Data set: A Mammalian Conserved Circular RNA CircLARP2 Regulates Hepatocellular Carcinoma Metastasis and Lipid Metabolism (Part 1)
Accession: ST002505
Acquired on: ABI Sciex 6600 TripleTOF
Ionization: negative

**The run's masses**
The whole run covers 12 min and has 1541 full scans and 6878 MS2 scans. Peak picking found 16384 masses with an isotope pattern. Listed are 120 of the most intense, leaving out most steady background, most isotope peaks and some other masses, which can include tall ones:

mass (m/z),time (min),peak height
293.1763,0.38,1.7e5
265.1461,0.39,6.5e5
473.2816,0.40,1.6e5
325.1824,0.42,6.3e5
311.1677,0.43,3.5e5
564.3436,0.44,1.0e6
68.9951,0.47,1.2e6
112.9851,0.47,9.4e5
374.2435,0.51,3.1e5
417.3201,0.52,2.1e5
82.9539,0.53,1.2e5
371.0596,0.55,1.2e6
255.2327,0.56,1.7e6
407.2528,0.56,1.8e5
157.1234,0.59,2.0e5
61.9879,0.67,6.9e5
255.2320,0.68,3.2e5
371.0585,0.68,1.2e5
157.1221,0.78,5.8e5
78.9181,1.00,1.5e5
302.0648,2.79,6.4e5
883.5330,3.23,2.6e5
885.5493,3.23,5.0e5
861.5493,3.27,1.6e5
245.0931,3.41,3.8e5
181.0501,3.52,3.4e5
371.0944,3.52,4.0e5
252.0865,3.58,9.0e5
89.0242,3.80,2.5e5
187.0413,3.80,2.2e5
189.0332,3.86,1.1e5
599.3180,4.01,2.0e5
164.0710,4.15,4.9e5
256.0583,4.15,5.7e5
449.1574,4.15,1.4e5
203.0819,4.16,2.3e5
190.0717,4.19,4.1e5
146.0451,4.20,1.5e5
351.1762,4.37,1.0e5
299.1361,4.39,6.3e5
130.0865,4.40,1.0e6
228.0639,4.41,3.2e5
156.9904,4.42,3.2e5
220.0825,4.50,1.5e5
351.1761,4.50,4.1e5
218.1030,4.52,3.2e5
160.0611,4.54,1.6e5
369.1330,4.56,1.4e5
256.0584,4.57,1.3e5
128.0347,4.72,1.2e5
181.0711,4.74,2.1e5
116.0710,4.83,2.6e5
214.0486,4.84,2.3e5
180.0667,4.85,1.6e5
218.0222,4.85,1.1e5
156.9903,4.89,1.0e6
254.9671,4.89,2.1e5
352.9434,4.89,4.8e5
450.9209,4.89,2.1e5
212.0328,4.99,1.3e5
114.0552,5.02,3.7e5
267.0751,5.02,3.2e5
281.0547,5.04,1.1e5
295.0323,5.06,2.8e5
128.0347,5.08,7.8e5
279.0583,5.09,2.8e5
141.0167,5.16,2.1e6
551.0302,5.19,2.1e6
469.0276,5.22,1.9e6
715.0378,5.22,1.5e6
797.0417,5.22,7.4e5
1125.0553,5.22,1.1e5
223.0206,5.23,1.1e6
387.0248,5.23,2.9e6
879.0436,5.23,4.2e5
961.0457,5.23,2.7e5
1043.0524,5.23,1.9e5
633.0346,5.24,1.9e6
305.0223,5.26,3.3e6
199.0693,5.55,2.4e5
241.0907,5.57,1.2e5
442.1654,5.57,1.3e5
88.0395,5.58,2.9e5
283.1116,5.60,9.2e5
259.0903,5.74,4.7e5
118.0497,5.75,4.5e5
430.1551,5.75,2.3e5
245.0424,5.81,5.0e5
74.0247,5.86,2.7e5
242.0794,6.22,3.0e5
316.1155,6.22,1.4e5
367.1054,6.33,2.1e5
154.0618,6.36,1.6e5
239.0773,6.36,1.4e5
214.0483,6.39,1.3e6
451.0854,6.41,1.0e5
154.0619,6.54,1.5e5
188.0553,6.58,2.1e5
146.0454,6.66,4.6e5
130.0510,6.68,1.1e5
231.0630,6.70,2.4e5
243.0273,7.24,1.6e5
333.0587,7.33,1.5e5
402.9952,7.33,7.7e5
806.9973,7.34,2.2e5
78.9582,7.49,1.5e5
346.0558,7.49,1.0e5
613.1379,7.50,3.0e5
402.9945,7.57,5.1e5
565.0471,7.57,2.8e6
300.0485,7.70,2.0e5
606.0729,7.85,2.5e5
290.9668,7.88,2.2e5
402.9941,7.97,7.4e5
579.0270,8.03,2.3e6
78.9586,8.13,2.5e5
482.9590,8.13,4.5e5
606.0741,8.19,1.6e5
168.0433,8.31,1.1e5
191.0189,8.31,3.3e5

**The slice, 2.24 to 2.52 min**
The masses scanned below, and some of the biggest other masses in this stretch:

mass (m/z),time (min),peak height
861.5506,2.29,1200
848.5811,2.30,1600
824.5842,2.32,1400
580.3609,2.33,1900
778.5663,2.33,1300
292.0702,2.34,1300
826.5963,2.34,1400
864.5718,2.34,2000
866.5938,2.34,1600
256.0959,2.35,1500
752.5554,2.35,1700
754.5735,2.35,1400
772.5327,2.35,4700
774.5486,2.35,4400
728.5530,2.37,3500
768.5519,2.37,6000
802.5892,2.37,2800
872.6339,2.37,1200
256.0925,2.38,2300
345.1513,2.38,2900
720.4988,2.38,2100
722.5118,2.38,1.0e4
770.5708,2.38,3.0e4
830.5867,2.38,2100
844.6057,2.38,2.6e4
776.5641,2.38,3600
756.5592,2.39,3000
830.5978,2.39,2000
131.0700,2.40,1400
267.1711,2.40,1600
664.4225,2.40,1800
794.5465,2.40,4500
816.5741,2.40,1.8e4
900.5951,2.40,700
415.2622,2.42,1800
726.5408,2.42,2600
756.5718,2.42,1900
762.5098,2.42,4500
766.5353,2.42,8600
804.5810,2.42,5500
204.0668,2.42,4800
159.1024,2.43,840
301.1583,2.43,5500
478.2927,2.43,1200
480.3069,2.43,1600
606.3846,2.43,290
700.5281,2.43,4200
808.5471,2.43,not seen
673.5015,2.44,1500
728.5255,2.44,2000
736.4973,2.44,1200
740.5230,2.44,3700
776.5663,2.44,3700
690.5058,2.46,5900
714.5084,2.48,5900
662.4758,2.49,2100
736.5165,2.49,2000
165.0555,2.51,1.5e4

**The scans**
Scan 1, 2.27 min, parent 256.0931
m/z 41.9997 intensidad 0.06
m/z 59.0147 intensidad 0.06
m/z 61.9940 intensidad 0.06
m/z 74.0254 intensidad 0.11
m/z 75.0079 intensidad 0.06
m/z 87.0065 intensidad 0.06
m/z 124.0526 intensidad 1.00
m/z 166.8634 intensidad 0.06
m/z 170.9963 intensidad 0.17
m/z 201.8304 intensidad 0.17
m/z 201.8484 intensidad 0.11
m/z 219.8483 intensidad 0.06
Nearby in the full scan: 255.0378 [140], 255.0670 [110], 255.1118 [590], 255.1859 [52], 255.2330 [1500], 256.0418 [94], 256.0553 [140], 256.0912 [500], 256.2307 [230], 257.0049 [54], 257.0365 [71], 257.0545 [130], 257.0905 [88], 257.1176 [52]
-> Ion formula probably C10H14N3O5-. Estimated probability 0.81. The spectrum may be mixed.

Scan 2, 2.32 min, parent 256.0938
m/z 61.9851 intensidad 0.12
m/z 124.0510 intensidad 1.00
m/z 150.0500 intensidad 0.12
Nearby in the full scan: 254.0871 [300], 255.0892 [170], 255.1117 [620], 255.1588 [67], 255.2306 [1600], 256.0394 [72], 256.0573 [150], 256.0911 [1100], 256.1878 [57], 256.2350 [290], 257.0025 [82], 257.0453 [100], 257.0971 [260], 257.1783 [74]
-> Mass differences fit C5H8O4 to 124.0510. Likely formula C10H15N3O5 ([M-H]-, ion C10H14N3O5-). A better scan would help confirm this. Estimated probability 0.70.

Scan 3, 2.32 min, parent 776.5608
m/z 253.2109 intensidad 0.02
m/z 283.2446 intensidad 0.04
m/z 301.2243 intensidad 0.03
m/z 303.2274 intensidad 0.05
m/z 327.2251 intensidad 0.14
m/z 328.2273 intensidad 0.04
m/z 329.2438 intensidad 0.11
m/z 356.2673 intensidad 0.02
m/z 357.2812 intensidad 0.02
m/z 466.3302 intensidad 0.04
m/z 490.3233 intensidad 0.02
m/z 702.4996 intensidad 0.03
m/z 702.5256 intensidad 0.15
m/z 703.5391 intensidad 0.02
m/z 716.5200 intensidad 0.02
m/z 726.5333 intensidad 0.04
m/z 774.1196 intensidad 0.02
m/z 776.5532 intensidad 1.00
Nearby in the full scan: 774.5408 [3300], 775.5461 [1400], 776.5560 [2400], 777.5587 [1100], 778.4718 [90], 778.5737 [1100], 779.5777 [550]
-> Ion formula probably C45H79NO7P-. A better scan would help confirm this. Estimated probability 0.78.

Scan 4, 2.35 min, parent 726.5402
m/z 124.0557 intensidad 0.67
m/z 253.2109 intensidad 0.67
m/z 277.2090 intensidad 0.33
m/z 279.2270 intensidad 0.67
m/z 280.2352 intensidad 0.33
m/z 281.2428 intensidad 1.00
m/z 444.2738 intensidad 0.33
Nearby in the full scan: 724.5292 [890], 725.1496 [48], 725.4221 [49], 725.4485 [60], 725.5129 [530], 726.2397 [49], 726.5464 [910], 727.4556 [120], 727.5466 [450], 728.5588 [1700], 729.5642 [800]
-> Likely formula C41H78NO7P ([M-H]-, ion C41H77NO7P-). Estimated probability 0.82. Likely class: Glycerophospholipids.

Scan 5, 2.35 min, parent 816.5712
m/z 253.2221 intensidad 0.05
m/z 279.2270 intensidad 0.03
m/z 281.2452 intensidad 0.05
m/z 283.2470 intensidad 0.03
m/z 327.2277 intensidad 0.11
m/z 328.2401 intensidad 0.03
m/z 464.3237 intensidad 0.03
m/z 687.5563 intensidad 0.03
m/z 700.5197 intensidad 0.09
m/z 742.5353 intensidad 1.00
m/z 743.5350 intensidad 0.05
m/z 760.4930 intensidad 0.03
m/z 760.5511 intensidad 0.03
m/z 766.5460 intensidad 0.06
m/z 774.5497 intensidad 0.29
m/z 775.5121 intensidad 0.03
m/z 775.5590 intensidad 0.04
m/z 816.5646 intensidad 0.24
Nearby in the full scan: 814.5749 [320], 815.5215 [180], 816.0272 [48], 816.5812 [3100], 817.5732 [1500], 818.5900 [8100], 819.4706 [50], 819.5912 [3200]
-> Ion formula probably C44H81NO10P-. What was isolated is the M+2 isotope of that ion. Estimated probability 0.76.

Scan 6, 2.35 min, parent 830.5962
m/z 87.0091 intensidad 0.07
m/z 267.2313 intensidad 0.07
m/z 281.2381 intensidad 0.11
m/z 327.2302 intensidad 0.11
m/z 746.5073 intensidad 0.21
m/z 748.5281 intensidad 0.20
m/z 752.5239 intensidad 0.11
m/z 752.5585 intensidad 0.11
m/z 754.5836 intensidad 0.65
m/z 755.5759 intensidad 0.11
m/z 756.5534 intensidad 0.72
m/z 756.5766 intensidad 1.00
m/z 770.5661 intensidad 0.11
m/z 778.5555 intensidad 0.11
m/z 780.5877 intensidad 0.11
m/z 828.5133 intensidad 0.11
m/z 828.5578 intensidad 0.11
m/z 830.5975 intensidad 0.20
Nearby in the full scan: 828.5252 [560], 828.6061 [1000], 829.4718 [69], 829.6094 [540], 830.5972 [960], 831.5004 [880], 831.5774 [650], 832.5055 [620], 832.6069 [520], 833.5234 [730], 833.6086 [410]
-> Assigned product ions: 778.5555 C41H81NO10P-, 770.5661 C43H81NO8P-, 756.5534 C42H79NO8P-, 752.5585 C43H79NO7P-, 748.5281 C43H75NO7P-, 746.5073 C43H73NO7P-. Ion formula probably C45H85NO10P-.

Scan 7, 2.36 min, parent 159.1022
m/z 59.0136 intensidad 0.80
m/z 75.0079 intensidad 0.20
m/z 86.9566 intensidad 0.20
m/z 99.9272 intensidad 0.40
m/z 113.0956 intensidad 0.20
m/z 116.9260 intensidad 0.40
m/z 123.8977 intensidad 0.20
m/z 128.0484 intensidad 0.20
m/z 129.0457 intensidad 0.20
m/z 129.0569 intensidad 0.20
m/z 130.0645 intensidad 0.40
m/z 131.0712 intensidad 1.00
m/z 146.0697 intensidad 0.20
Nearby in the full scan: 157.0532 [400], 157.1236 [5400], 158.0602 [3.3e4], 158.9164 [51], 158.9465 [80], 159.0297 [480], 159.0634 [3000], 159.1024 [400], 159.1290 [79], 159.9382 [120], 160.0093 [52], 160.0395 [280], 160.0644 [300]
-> Ion formula C8H15O3-; adduct and structure open. Estimated probability 0.93.

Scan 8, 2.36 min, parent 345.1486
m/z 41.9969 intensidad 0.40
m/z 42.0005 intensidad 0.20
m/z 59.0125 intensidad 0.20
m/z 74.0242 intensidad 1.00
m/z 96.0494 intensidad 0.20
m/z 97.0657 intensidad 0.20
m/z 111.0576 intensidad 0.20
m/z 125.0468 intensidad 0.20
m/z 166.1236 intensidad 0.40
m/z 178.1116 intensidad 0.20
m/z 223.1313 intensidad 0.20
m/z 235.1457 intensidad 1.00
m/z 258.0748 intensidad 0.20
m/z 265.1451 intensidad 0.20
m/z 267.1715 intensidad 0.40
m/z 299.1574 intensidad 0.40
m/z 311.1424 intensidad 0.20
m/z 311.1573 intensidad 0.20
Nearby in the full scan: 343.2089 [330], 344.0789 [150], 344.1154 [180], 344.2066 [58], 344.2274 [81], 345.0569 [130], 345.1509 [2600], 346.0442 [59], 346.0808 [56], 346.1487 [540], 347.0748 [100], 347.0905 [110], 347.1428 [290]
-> Fragments with one fitting formula: 111.0576 C5H7N2O-, 74.0242 C2H4NO2-, 59.0125 C2H3O2-. Possible markers: 74.0242 (glycinate). Formula candidates: C15H25N2O5S- 0.28. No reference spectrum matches.

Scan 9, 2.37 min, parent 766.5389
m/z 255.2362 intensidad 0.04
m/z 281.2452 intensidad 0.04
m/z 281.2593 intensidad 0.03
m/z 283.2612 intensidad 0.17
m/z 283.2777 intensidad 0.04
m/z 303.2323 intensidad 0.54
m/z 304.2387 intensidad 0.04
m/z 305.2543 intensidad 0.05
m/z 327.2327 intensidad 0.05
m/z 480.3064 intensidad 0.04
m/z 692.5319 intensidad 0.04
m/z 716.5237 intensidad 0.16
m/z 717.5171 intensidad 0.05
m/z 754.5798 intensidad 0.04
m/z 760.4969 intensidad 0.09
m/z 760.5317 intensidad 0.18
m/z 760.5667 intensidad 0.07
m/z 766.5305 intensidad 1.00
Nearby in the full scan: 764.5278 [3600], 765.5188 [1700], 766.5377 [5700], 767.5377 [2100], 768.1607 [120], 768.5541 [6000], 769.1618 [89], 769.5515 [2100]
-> Fragment formulas: 716.5237 C39H75NO8P-, 480.3064 C23H47NO7P-, 303.2323 C20H31O2-. Likely formula C43H78NO8P ([M-H]-, ion C43H77NO8P-). Estimated probability 0.82. Likely class: Glycerophospholipids.

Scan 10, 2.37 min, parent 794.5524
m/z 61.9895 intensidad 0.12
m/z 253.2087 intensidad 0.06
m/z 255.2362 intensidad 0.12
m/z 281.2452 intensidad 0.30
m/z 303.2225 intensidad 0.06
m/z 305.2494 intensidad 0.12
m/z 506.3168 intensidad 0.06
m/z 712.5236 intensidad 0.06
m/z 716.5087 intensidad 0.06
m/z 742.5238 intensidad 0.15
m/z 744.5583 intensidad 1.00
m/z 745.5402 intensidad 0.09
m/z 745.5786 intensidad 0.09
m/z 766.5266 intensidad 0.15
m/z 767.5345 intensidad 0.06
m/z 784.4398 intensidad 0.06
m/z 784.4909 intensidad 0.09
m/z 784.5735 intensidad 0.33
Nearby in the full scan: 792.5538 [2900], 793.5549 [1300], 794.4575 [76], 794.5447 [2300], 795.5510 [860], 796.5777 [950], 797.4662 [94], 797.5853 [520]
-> Ion formula probably C42H82ClNO8P-. This ion alone may not settle the call.

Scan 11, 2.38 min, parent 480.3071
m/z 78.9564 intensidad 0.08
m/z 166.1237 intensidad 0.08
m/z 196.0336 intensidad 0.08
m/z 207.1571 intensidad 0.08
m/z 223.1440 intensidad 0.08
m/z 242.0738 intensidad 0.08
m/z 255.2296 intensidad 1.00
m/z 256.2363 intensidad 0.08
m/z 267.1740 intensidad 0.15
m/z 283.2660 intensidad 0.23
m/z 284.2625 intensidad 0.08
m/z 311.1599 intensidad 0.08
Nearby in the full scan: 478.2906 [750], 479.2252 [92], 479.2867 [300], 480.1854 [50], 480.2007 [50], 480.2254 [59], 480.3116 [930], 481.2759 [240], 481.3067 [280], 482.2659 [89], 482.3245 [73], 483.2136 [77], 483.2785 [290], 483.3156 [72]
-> Ion formula probably C23H47NO7P-. Much of the strong signal is not assigned to this ion.

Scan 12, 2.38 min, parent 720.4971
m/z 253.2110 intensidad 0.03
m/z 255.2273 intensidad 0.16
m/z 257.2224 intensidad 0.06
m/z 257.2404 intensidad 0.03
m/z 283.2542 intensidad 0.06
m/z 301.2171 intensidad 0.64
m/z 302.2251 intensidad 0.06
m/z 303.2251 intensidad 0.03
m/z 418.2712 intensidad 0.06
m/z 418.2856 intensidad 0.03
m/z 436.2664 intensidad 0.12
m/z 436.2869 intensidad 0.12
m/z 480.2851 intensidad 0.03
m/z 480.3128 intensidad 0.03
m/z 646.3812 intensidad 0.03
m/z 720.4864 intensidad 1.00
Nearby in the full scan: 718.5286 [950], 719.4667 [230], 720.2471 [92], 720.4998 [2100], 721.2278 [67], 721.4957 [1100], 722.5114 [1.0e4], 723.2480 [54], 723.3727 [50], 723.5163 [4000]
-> Ion formula C41H71NO7P-; adduct and structure open. Estimated probability 1.00. Likely class: Glycerophospholipids.

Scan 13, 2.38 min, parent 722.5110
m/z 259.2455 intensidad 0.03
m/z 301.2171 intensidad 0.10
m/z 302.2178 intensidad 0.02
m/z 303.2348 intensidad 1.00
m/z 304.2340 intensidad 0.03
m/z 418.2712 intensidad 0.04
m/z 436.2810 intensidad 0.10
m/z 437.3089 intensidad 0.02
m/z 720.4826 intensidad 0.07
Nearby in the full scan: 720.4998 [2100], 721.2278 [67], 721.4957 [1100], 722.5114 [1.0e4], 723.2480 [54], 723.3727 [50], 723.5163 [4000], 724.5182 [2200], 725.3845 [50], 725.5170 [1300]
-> Ion formula C41H73NO7P-; adduct and structure open. Estimated probability 1.00. Likely class: Glycerophospholipids.

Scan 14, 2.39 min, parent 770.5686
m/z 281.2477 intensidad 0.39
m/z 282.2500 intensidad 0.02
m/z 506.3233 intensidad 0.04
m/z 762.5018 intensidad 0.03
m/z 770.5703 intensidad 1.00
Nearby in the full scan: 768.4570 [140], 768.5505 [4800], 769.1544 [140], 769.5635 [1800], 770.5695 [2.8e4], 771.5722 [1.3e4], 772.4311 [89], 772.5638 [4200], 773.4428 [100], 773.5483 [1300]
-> Fragments: 506.3233 C25H49NO7P-, 281.2477 C18H33O2-. Likely formula C43H82NO8P ([M-H]-, ion C43H81NO8P-). Estimated probability 0.97. Likely class: Glycerophospholipids.

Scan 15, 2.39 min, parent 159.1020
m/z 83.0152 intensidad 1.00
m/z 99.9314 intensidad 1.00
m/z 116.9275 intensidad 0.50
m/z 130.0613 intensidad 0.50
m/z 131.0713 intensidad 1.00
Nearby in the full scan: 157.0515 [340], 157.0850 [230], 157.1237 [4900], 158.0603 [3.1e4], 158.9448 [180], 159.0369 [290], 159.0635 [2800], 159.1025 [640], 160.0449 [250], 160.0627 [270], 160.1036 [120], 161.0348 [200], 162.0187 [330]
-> Mass differences fit C2H4 to 131.0713. Ion formula C8H15O3-; adduct and structure open. A better scan would help confirm this. Estimated probability 0.91. The spectrum may be mixed.

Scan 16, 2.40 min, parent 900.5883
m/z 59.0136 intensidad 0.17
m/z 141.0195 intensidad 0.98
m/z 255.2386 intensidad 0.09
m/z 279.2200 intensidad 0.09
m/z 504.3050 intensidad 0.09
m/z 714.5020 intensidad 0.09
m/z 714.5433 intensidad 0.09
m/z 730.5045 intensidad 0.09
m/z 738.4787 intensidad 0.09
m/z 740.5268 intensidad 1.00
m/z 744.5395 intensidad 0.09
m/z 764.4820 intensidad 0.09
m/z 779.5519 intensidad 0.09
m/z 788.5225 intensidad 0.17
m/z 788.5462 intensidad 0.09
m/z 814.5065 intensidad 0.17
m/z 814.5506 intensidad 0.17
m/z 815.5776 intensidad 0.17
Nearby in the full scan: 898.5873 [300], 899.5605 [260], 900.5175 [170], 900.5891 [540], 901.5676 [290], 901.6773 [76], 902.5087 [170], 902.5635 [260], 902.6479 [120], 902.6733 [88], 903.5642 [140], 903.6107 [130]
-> Ion formula probably C48H87NO12P-. This ion alone may not settle the call. Estimated probability 0.61.

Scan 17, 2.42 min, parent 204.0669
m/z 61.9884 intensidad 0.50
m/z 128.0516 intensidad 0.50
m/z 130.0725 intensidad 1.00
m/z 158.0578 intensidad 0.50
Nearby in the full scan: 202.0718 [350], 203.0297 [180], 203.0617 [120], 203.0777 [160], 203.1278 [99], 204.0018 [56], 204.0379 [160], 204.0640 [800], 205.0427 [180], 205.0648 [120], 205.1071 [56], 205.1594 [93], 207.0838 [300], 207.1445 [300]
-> Ion formula C11H10NO3-; adduct and structure open.

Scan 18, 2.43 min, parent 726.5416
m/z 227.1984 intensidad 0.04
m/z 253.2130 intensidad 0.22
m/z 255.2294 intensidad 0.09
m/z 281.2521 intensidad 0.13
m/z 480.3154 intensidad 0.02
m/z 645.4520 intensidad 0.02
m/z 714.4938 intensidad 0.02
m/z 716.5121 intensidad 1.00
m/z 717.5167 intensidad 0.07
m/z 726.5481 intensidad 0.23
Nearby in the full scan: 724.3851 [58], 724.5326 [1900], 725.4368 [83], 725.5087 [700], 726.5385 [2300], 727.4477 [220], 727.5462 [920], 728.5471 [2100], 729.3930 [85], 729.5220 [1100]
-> Ion formula C41H77NO7P-; adduct and structure open. A better scan would help confirm this. Much of the strong signal is not assigned to this ion.

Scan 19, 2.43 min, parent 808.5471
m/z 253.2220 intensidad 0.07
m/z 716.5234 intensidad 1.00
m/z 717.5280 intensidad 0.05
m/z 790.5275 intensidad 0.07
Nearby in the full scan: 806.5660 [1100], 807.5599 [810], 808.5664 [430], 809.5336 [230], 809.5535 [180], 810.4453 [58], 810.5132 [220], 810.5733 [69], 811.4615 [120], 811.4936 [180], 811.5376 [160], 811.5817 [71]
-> Tentatively the lipid PE O-38:6 (C43H76NO7P, [M+CH3COO]-). This ion alone may not settle the call. Estimated probability 0.58.

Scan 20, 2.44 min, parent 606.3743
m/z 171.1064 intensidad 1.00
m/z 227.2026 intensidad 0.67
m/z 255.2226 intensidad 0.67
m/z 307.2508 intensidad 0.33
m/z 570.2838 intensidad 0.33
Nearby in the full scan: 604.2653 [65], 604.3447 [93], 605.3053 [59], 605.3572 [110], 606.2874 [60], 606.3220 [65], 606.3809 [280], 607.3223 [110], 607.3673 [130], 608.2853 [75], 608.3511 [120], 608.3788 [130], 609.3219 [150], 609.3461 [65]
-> Likely formula C30H58NO9P ([M-H]-, ion C30H57NO9P-). A better scan would help confirm this. Estimated probability 0.76.

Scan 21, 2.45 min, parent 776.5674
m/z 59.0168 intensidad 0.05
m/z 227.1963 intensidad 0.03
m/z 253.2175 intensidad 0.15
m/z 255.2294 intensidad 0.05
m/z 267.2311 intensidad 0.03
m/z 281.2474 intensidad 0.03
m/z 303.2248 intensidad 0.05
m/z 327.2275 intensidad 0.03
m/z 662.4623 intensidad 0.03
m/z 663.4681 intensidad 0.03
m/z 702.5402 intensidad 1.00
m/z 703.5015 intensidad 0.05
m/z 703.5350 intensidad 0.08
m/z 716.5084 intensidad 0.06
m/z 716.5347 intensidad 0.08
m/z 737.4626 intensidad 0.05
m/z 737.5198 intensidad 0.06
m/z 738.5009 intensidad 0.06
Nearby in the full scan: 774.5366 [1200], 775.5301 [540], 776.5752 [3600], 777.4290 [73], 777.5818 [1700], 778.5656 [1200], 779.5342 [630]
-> Ion formula probably C45H79NO7P-. A better scan would help confirm this.

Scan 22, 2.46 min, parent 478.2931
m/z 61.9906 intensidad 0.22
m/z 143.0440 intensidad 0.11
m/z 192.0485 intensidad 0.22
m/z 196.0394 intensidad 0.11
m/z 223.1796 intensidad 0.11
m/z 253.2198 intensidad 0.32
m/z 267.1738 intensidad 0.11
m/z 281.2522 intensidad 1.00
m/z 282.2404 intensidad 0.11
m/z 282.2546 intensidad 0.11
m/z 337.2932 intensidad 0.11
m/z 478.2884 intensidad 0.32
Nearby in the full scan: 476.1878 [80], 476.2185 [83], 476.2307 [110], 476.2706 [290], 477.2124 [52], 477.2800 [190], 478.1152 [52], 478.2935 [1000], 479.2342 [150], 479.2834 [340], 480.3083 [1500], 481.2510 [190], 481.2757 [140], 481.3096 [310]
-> Ion formula C23H45NO7P-; adduct and structure open.

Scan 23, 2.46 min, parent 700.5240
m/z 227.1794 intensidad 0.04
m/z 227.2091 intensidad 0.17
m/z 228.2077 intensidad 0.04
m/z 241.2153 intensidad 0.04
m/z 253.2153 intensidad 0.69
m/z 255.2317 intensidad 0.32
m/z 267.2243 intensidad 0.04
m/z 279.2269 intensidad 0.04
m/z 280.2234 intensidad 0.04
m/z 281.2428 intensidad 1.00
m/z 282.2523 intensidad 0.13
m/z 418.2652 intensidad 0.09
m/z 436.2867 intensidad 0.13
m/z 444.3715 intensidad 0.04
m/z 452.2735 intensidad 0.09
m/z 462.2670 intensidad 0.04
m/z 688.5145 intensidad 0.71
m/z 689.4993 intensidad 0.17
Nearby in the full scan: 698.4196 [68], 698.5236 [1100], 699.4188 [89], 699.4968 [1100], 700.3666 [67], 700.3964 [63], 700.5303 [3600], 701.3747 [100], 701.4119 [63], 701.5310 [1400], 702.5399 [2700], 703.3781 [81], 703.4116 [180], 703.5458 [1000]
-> Likely formula C39H76NO7P ([M-H]-, ion C39H75NO7P-). Estimated probability 0.75.

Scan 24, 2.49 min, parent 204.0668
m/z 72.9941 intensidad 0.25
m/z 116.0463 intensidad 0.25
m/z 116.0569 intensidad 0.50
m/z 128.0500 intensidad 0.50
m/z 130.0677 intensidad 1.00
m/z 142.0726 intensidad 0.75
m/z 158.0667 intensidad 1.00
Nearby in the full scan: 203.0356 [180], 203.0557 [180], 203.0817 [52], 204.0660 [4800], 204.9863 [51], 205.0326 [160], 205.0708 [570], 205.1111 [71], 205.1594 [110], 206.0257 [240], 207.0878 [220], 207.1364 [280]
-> Mass differences fit C2H2O3 to 130.0677. Ion formula C11H10NO3-; adduct and structure open. Much of the strong signal is not assigned to this ion.

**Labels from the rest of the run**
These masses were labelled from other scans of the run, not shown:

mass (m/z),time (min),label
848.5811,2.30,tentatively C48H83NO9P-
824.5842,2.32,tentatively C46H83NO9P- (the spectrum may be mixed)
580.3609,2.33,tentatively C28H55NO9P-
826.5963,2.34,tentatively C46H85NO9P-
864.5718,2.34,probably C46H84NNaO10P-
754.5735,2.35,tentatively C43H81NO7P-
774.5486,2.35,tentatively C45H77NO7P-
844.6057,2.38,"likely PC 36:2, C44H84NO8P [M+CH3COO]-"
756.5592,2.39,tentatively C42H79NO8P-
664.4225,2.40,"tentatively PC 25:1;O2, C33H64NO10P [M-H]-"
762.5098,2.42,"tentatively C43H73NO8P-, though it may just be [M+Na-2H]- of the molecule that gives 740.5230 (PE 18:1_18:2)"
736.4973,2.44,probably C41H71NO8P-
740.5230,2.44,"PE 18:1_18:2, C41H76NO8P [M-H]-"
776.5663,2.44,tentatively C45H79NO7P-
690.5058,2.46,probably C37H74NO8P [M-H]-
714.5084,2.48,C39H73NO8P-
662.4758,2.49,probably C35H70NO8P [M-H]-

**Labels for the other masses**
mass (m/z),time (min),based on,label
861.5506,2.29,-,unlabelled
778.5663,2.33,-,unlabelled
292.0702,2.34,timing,probably [M+Cl]- of the molecule that gives 256.0925 (C10H15N3O5)
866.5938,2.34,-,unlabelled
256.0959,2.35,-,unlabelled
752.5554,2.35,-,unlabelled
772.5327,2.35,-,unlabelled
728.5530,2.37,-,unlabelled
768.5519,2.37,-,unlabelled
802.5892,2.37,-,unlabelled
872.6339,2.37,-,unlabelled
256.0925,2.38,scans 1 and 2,probably C10H15N3O5 [M-H]-
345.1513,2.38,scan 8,unlabelled
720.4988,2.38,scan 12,C41H71NO7P-
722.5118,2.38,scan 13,C41H73NO7P-
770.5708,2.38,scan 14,probably C43H82NO8P [M-H]-
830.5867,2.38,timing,probably [M+HCOO]- of the molecule that gives 844.6057 (likely PC 36:2)
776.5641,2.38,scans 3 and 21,tentatively C45H79NO7P-
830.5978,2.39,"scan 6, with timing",probably [M+CH3COO]- of the molecule that gives 770.5708 (C43H82NO8P)
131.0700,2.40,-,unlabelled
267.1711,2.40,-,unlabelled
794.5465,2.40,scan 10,tentatively C42H82ClNO8P-
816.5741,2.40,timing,probably [M+HCOO]- of the molecule that gives 770.5708 (C43H82NO8P)
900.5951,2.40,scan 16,tentatively C48H87NO12P-
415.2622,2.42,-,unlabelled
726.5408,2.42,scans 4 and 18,probably C41H78NO7P [M-H]-
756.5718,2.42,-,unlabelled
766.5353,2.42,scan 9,probably C43H78NO8P [M-H]-
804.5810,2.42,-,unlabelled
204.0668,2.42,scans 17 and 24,probably C11H10NO3-
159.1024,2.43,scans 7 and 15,C8H15O3-
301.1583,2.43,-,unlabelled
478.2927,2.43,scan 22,probably C23H45NO7P-
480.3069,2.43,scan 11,tentatively C23H47NO7P- (the spectrum may be mixed)
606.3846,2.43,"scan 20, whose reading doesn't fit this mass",unlabelled
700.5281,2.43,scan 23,probably C39H76NO7P [M-H]-
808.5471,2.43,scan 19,"tentatively PE O-38:6, C43H76NO7P [M+CH3COO]- (not in the survey scan, so doubtful)"
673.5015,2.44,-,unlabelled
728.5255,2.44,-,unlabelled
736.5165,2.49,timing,probably [M+HCOO]- of the molecule that gives 690.5058 (C37H74NO8P)
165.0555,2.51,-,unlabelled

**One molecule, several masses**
- At 2.38 min, 2 masses probably come from one molecule, likely PC 36:2 (C44H84NO8P): 844.6057 [M+CH3COO]- and 830.5867 [M+HCOO]-.
- At 2.38 min, 3 masses probably come from one molecule, C43H82NO8P: 770.5708 [M-H]-, 816.5741 [M+HCOO]- and 830.5978 [M+CH3COO]-.
- At 2.38 min, 2 masses probably come from one molecule, C10H15N3O5: 256.0925 [M-H]- and 292.0702 [M+Cl]-.
- At 2.46 min, 2 masses probably come from one molecule, C37H74NO8P: 690.5058 [M-H]- and 736.5165 [M+HCOO]-.